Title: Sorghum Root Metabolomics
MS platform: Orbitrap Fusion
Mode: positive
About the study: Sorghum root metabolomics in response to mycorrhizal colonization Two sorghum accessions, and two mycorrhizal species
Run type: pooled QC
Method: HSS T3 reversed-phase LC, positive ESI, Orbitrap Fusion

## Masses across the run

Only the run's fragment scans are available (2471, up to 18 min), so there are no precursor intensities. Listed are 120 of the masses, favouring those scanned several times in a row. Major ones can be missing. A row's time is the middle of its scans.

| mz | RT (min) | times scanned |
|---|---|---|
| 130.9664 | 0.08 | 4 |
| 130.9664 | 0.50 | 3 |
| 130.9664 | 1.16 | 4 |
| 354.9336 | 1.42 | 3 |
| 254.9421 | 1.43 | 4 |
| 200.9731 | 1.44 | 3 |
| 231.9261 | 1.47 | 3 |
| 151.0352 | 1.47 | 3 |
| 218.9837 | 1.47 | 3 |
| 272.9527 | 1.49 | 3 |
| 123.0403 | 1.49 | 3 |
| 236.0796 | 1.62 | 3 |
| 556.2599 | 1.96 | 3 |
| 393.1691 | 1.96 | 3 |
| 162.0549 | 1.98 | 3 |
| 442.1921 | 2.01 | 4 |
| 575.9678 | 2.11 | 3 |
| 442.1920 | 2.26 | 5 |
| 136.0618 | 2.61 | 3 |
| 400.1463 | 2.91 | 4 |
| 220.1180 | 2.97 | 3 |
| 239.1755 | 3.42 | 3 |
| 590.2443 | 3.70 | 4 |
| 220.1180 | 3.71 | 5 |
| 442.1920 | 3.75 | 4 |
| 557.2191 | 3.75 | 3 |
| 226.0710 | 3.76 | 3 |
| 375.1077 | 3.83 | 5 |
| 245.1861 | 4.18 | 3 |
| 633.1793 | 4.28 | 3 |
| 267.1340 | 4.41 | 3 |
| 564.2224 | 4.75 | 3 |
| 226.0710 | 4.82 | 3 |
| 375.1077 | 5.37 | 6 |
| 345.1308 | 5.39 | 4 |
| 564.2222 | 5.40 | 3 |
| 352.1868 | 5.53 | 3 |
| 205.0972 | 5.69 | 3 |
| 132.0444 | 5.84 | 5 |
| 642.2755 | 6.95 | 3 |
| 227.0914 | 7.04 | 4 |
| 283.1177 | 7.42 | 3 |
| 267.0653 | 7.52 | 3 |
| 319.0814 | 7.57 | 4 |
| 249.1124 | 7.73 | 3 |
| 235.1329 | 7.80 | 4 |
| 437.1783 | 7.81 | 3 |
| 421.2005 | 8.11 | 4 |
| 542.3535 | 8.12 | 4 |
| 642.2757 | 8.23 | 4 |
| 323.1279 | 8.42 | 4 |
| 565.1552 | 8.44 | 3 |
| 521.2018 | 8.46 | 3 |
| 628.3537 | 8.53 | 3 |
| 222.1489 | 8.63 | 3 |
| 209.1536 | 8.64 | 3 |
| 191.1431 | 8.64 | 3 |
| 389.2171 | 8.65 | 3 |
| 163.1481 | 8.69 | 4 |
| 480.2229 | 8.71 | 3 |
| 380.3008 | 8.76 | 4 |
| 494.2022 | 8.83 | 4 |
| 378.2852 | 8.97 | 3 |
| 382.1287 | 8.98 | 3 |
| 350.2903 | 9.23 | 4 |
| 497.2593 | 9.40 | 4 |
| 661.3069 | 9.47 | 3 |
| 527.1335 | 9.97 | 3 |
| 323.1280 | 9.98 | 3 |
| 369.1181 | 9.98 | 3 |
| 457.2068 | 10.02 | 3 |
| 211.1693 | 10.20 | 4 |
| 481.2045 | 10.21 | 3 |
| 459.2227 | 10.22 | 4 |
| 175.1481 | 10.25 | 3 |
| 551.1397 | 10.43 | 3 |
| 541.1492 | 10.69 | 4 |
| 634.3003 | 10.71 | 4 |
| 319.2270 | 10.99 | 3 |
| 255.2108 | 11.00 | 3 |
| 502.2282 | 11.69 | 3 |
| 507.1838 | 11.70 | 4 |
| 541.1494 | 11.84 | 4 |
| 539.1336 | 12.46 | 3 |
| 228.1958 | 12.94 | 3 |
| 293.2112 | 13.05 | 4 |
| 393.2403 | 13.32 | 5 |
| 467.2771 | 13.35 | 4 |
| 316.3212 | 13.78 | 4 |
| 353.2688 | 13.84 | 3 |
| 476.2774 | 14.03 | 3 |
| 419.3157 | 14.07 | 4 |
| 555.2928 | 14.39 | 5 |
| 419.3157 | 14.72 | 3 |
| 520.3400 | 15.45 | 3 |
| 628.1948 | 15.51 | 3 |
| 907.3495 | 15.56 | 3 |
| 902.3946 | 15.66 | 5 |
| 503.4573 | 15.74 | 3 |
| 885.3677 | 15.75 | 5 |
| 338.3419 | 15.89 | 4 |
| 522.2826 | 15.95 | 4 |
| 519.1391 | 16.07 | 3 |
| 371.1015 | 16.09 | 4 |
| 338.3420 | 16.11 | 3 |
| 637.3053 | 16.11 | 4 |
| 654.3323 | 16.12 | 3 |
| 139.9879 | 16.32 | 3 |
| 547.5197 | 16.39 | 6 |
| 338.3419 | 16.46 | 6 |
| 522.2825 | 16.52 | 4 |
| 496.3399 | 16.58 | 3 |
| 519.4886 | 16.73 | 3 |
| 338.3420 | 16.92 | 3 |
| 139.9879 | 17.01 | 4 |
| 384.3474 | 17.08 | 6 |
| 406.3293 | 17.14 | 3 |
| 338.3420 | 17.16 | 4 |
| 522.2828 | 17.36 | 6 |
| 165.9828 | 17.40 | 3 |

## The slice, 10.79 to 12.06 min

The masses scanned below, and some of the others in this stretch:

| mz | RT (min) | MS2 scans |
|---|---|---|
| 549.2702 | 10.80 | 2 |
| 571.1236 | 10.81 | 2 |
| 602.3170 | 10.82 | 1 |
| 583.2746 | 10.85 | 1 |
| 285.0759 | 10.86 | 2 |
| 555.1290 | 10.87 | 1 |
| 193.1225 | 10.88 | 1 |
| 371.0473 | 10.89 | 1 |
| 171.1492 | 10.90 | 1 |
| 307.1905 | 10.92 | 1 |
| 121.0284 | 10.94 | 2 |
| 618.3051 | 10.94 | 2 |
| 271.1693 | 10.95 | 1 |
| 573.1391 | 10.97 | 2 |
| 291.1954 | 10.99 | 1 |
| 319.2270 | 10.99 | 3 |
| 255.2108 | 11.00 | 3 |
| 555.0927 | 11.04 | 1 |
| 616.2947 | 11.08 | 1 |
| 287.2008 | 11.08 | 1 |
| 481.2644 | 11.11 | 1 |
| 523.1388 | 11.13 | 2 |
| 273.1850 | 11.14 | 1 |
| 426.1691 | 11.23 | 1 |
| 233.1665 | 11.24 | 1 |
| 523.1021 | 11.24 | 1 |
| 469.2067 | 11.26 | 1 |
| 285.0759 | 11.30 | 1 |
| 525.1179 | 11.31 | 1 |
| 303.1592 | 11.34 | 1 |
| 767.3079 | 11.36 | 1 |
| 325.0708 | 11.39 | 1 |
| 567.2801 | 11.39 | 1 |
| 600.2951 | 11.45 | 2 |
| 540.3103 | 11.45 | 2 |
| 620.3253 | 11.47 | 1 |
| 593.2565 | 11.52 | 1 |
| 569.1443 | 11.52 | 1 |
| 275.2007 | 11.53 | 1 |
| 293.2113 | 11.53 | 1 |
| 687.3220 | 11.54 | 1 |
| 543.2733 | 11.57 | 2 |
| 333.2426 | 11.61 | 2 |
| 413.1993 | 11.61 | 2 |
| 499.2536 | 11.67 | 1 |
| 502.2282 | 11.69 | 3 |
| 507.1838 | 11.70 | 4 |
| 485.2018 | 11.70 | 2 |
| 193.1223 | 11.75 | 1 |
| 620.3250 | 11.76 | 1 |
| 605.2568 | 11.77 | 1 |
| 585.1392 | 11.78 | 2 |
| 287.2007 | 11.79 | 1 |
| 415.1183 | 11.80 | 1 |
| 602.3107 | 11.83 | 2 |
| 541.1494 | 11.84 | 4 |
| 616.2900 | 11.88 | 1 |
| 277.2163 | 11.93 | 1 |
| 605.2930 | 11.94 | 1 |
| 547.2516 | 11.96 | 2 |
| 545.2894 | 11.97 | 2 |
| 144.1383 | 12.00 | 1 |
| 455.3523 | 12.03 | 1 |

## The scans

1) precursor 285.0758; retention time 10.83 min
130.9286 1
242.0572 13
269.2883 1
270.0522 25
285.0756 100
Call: Ion C16H13O5+, likely [M+H]+ of C16H12O5; structure open. Estimated probability 0.89.
Ranked candidates:
2-(3-hydroxy-4-methoxyphenyl)chromenylium-5,7-diol, COc1ccc(-c2ccc3c(O)cc(O)cc3[o+]2)cc1O as [M]+: 18%
Obtusifolin, COc1c(O)c(C)cc2c1C(=O)c1c(O)cccc1C2=O as [M+H]+: 8%
none of these: 74%
Fragment ions:
242.0572: C14H10O4+•
270.0522: C15H10O5+•
285.0756: C16H13O5+ (precursor)

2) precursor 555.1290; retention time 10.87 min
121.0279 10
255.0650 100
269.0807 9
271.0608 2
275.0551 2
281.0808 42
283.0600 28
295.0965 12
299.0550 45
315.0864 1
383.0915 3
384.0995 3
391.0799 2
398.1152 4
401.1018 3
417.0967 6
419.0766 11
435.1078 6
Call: Tentative composition C31H23O10+. This ion alone may not settle the call. Estimated probability 0.59.
Fragment ions:
121.0279: C7H5O2+
255.0650: C15H11O4+
269.0807: C16H13O4+
281.0808: C17H13O4+
283.0600: C16H11O5+
295.0965: C18H15O4+
299.0550: C16H11O6+
417.0967: C24H17O7+

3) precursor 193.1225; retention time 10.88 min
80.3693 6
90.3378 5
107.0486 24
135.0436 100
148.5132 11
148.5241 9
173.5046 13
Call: Ion C12H17O2+, likely [M+H]+ of C12H16O2; structure open. Estimated probability 0.89.
Fragment ions:
107.0486: C7H7O+ (loss of C5H10O)
135.0436: C8H7O2+ (loss of C4H10)

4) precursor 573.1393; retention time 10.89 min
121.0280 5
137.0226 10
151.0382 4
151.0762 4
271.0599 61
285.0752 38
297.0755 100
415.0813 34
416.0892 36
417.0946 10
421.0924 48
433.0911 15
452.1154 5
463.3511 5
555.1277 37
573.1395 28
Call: Tentative composition C31H25O11+. A better scan would help confirm this. Estimated probability 0.70.
Fragment ions:
121.0280: C7H5O2+
137.0226: C7H5O3+
151.0382: C8H7O3+
271.0599: C15H11O5+
285.0752: C16H13O5+
297.0755: C17H13O5+
433.0911: C24H17O8+
555.1277: C31H23O10+ (loss of H2O)
573.1395: C31H25O11+ (precursor)

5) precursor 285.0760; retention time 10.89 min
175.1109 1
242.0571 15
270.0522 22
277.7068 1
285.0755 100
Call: Ion C16H13O5+, likely [M+H]+ of C16H12O5; structure open. Estimated probability 0.80.
Ranked candidates:
Genkwanin, COc1cc(O)c2c(=O)cc(-c3ccc(O)cc3)oc2c1 as [M+H]+: 27%
2-(3-hydroxy-4-methoxyphenyl)chromenylium-5,7-diol, COc1ccc(-c2ccc3c(O)cc(O)cc3[o+]2)cc1O as [M]+: 8%
Obtusifolin, COc1c(O)c(C)cc2c1C(=O)c1c(O)cccc1C2=O as [M+H]+: 7%
Acacetin, COc1ccc(-c2cc(=O)c3c(O)cc(O)cc3o2)cc1 as [M+H]+: 6%
none of these: 52%
Fragment ions:
242.0571: C14H10O4+•
270.0522: C15H10O5+•
285.0755: C16H13O5+ (precursor)

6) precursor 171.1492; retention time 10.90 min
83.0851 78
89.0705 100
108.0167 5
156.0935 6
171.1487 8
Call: Ion C9H19N2O+, likely [M+H]+ of C9H18N2O; structure open. Estimated probability 0.94.
Ranked candidates for C9H18N2O [M+H]+:
1-Cyclohexyl-3-ethylurea, CCNC(=O)NC1CCCCC1: 33%
3-Cyclohexyl-1,1-dimethylurea, CN(C)C(=O)NC1CCCCC1: 3%
none of these: 64%
Fragment ions:
83.0851: C6H11+ (loss of C3H8N2O)
89.0705: C3H9N2O+ (loss of C6H10)
171.1487: C9H19N2O+ (precursor)

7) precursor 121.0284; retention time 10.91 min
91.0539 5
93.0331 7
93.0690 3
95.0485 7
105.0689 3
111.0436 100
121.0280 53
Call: Composition C7H5O2+; not identified further.

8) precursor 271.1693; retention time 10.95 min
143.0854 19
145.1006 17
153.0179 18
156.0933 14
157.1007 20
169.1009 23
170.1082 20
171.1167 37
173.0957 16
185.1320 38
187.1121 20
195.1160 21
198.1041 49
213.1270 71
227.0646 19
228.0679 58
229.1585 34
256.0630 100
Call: Tentative composition C18H23O2+. Estimated probability 0.50.
Fragment ions:
143.0854: C11H11+
145.1006: C11H13+
156.0933: C12H12+•
157.1007: C12H13+
169.1009: C13H13+
170.1082: C13H14+•
171.1167: C13H15+
173.0957: C12H13O+ (loss of C6H10O)
185.1320: C14H17+ (loss of C4H6O2)
187.1121: C13H15O+ (loss of C5H8O)
195.1160: C15H15+ (loss of C3H8O2)
198.1041: C14H14O+•
213.1270: C15H17O+ (loss of C3H6O)
229.1585: C16H21O+ (loss of C2H2O)

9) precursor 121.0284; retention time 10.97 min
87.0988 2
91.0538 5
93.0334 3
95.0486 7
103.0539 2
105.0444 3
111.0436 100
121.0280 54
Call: Composition C7H5O2+; not identified further.

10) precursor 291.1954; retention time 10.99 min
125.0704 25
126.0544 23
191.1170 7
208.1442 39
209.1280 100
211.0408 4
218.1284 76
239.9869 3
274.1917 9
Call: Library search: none. Formula: undetermined.

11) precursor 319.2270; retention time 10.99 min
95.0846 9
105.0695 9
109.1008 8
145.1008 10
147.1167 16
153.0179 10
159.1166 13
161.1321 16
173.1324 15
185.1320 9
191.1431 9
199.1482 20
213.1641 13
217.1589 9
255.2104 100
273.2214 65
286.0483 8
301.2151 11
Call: Ion C20H31O3+, likely [M+H]+ of C20H30O3; structure open. Estimated probability 0.75.
Ranked candidates for C20H30O3 [M+H]+:
Isosteviol, CC12CCC3C(CCC4C(C)(C(=O)O)CCCC34C)(CC1=O)C2: 12%
Steviol, C=C1CC23CCC4C(C)(C(=O)O)CCCC4(C)C2CCC1(O)C3: 4%
none of these: 84%
Fragment ions:
95.0846: C7H11+
105.0695: C8H9+
109.1008: C8H13+
145.1008: C11H13+
147.1167: C11H15+
159.1166: C12H15+
161.1321: C12H17+
173.1324: C13H17+
185.1320: C14H17+
191.1431: C13H19O+
199.1482: C15H19+
217.1589: C15H21O+
255.2104: C19H27+ (loss of CH2O2 + H2O)
301.2151: C20H29O2+ (loss of H2O)

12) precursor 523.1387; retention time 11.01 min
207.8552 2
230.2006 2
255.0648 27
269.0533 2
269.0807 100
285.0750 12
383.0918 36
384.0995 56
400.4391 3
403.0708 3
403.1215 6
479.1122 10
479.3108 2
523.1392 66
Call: Tentative composition C31H23O8+. Estimated probability 0.62.
Fragment ions:
255.0648: C15H11O4+
269.0807: C16H13O4+
285.0750: C16H13O5+
479.1122: C29H19O7+ (loss of C2H4O)
523.1392: C31H23O8+ (precursor)

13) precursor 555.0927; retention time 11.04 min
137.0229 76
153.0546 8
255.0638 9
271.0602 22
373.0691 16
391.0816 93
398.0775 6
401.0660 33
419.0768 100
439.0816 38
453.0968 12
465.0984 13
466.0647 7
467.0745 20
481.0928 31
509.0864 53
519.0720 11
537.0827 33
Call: Ion C30H19O11+, likely [M+H]+ of C30H18O11; structure open.

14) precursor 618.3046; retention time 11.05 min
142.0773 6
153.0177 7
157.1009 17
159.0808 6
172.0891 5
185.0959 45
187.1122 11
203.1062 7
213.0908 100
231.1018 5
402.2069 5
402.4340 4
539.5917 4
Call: Tentative composition C28H48N3O10S+. This ion alone may not settle the call. Estimated probability 0.52.
Fragment ions:
153.0177: C7H5O4+
157.1009: C12H13+
159.0808: C11H11O+
172.0891: C7H14N3S+
185.0959: C13H13O+
203.1062: C13H15O2+
213.0908: C14H13O2+
231.1018: C14H15O3+
402.2069: C14H32N3O10+

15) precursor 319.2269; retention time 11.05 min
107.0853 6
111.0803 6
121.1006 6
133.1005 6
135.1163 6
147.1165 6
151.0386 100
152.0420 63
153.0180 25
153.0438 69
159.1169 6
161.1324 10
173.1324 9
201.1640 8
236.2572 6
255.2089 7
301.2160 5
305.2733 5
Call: Ion C20H31O3+, likely [M+H]+ of C20H30O3; structure open. Some main peaks are unassigned, so the spectrum may be mixed.

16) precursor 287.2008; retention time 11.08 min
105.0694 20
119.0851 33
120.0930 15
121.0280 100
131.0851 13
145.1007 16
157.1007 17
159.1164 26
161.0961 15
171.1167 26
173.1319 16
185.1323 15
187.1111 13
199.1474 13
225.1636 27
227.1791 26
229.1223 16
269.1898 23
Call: Composition C19H27O2+; not identified further. Estimated probability 1.00.
Fragment ions:
105.0694: C8H9+
119.0851: C9H11+
120.0930: C9H12+•
121.0280: C7H5O2+
131.0851: C10H11+
145.1007: C11H13+
157.1007: C12H13+
159.1164: C12H15+
161.0961: C11H13O+
171.1167: C13H15+
173.1319: C13H17+
185.1323: C14H17+
187.1111: C13H15O+
199.1474: C15H19+ (loss of C4H8O2)
225.1636: C17H21+ (loss of C2H6O2)
227.1791: C17H23+ (loss of C2H4O2)
229.1223: C15H17O2+ (loss of C4H10)
269.1898: C19H25O+ (loss of H2O)

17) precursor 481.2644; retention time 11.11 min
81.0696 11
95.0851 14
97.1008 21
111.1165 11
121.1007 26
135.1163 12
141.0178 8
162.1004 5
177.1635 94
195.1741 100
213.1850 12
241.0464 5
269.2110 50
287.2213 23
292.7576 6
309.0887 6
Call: Ion C22H41O11+, likely [M+H]+ of C22H40O11; structure open. Estimated probability 0.88.
Fragment ions:
81.0696: C6H9+
95.0851: C7H11+
97.1008: C7H13+
111.1165: C8H15+
121.1007: C9H13+
135.1163: C10H15+
141.0178: C6H5O4+
177.1635: C13H21+
195.1741: C13H23O+
213.1850: C13H25O2+
269.2110: C16H29O3+
287.2213: C16H31O4+

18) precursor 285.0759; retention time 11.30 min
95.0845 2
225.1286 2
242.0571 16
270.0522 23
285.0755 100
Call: Ion C16H13O5+, likely [M+H]+ of C16H12O5; structure open. Estimated probability 0.88.
Ranked candidates:
2-(3-hydroxy-4-methoxyphenyl)chromenylium-5,7-diol, COc1ccc(-c2ccc3c(O)cc(O)cc3[o+]2)cc1O as [M]+: 14%
Obtusifolin, COc1c(O)c(C)cc2c1C(=O)c1c(O)cccc1C2=O as [M+H]+: 9%
none of these: 77%
Fragment ions:
242.0571: C14H10O4+•
270.0522: C15H10O5+•
285.0755: C16H13O5+ (precursor)

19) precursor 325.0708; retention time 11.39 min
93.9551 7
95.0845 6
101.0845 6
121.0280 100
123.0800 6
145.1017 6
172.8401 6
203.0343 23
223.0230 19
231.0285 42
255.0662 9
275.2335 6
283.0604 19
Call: Ion C18H13O6+, likely [M+H]+ of C18H12O6; structure open. Estimated probability 0.91. Likely class: Coumarins and derivatives.
Fragment ions:
121.0280: C7H5O2+
223.0230: C10H7O6+
231.0285: C12H7O5+ (loss of C6H6O)

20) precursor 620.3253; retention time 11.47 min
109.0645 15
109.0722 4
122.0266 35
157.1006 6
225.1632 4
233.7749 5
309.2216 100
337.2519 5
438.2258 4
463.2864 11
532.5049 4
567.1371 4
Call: Tentative composition C33H50NO8S+.

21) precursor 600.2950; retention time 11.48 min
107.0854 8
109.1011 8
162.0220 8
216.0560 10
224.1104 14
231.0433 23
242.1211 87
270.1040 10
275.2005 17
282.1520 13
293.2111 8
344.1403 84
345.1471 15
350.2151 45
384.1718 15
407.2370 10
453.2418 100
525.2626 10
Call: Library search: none. Formula: undetermined. Small ions: 109.1011 C8H13+, 107.0854 C8H11+.

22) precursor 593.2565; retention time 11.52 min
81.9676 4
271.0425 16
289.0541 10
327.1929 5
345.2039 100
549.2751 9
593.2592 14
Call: Ion C28H42NaO12+, likely [M+Na]+ of C28H42O12; structure open. Estimated probability 0.98.
Fragment ions:
271.0425: C9H12NaO8+
289.0541: C11H13O9+
327.1929: C19H28NaO3+
345.2039: C21H29O4+
593.2592: C28H42NaO12+ (precursor)

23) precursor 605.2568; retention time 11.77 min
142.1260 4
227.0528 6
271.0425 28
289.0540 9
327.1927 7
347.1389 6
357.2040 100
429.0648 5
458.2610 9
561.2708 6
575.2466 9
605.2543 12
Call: Ion C29H42NaO12+, likely [M+Na]+ of C29H42O12; structure open. Estimated probability 0.97.
Fragment ions:
227.0528: C8H12NaO6+
271.0425: C9H12NaO8+
289.0540: C11H13O9+
327.1927: C19H28NaO3+
357.2040: C22H29O4+
605.2543: C29H42NaO12+ (precursor)

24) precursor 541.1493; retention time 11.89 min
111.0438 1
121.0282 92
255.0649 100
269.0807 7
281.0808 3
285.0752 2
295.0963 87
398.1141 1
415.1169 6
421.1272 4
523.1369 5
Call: Ion C31H25O9+; neutral C31H24O9, RDBE 20; structure open.
Fragment ions:
121.0282: C7H5O2+
255.0649: C15H11O4+
269.0807: C16H13O4+
295.0963: C18H15O4+
415.1169: C25H19O6+
421.1272: C24H21O7+
523.1369: C31H23O8+ (loss of H2O)

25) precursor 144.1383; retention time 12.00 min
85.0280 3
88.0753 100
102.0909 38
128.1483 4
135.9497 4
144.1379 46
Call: Ion C8H18NO+, likely [M+H]+ of C8H17NO; structure open. Estimated probability 0.90.
Ranked candidates for C8H17NO [M+H]+:
Octanamide, CCCCCCCC(N)=O: 35%
none of these: 65%
Fragment ions:
88.0753: C4H10NO+ (loss of C4H8)
102.0909: C5H12NO+ (loss of C3H6)
144.1379: C8H18NO+ (precursor)

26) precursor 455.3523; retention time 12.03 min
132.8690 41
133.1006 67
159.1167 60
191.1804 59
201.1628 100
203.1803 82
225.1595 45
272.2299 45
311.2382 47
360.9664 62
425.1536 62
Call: Composition C30H47O3+; not identified further.

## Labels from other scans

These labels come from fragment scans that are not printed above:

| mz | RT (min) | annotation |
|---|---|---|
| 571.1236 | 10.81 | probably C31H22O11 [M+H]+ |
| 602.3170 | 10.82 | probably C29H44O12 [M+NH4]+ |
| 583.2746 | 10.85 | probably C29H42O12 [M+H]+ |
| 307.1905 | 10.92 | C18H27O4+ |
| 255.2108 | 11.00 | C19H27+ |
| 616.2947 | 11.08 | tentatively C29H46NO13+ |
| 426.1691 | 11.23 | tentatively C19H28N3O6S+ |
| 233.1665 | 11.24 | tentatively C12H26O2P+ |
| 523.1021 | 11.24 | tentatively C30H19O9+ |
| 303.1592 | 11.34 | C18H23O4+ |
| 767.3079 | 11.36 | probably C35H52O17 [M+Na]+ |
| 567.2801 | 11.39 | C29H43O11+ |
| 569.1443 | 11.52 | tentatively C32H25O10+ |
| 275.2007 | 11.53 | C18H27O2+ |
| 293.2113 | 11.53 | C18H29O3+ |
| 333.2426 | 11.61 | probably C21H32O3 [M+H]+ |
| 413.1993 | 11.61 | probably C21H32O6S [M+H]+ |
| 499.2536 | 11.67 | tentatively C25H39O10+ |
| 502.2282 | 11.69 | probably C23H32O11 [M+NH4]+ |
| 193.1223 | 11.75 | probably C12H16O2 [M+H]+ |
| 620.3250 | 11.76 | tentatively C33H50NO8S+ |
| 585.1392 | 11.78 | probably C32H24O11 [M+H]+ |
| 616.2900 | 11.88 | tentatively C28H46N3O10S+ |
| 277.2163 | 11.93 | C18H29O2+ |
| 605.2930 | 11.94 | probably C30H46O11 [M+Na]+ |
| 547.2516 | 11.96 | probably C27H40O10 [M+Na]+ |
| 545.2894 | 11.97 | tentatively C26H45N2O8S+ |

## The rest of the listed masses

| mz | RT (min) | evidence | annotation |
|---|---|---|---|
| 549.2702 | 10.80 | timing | probably [M+H-2H2O]+ of the molecule that gives 602.3170 (C29H44O12) |
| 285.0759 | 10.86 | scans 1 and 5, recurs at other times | probably C16H12O5 [M+H]+ (perhaps background, or a peak's tail) |
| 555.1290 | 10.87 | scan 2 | tentatively C31H23O10+ |
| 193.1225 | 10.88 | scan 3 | probably C12H16O2 [M+H]+ |
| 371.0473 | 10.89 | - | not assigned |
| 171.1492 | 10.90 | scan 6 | probably C9H18N2O [M+H]+ |
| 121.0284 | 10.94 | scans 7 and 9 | probably C7H5O2+ |
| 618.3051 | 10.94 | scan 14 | tentatively C28H48N3O10S+ |
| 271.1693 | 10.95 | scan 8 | tentatively C18H23O2+ |
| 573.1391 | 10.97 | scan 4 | tentatively C31H25O11+ |
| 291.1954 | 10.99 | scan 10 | not assigned |
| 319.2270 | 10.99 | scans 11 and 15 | probably C20H30O3 [M+H]+ |
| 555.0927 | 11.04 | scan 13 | probably C30H18O11 [M+H]+ |
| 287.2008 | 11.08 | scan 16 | C19H27O2+ |
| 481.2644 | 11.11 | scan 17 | probably C22H40O11 [M+H]+ |
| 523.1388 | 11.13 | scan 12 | tentatively C31H23O8+ |
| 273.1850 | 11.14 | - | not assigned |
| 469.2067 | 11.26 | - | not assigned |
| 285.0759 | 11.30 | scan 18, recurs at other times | probably C16H12O5 [M+H]+ (perhaps background, or a peak's tail) |
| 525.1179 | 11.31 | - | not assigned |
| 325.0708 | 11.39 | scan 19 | probably C18H12O6 [M+H]+ |
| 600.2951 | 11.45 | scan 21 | not assigned |
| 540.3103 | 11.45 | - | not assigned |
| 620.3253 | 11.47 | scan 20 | tentatively C33H50NO8S+ |
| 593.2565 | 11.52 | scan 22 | probably C28H42O12 [M+Na]+ |
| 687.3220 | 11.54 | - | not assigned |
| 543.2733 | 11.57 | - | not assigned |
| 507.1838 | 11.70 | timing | probably [M+Na]+ of the molecule that gives 502.2282 (C23H32O11) |
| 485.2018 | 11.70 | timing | probably [M+H]+ of the molecule that gives 502.2282 (C23H32O11) |
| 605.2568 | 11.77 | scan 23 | probably C29H42O12 [M+Na]+ |
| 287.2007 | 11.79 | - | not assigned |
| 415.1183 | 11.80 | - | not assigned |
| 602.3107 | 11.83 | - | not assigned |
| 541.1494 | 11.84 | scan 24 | C31H25O9+ |
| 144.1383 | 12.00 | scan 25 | probably C8H17NO [M+H]+ |
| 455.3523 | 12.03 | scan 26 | probably C30H47O3+ |

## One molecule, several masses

- At 10.82 min, 2 masses probably come from one molecule, C29H44O12: 602.3170 [M+NH4]+ and 549.2702 [M+H-2H2O]+.
- At 11.69 min, 3 masses probably come from one molecule, C23H32O11: 502.2282 [M+NH4]+, 485.2018 [M+H]+ and 507.1838 [M+Na]+.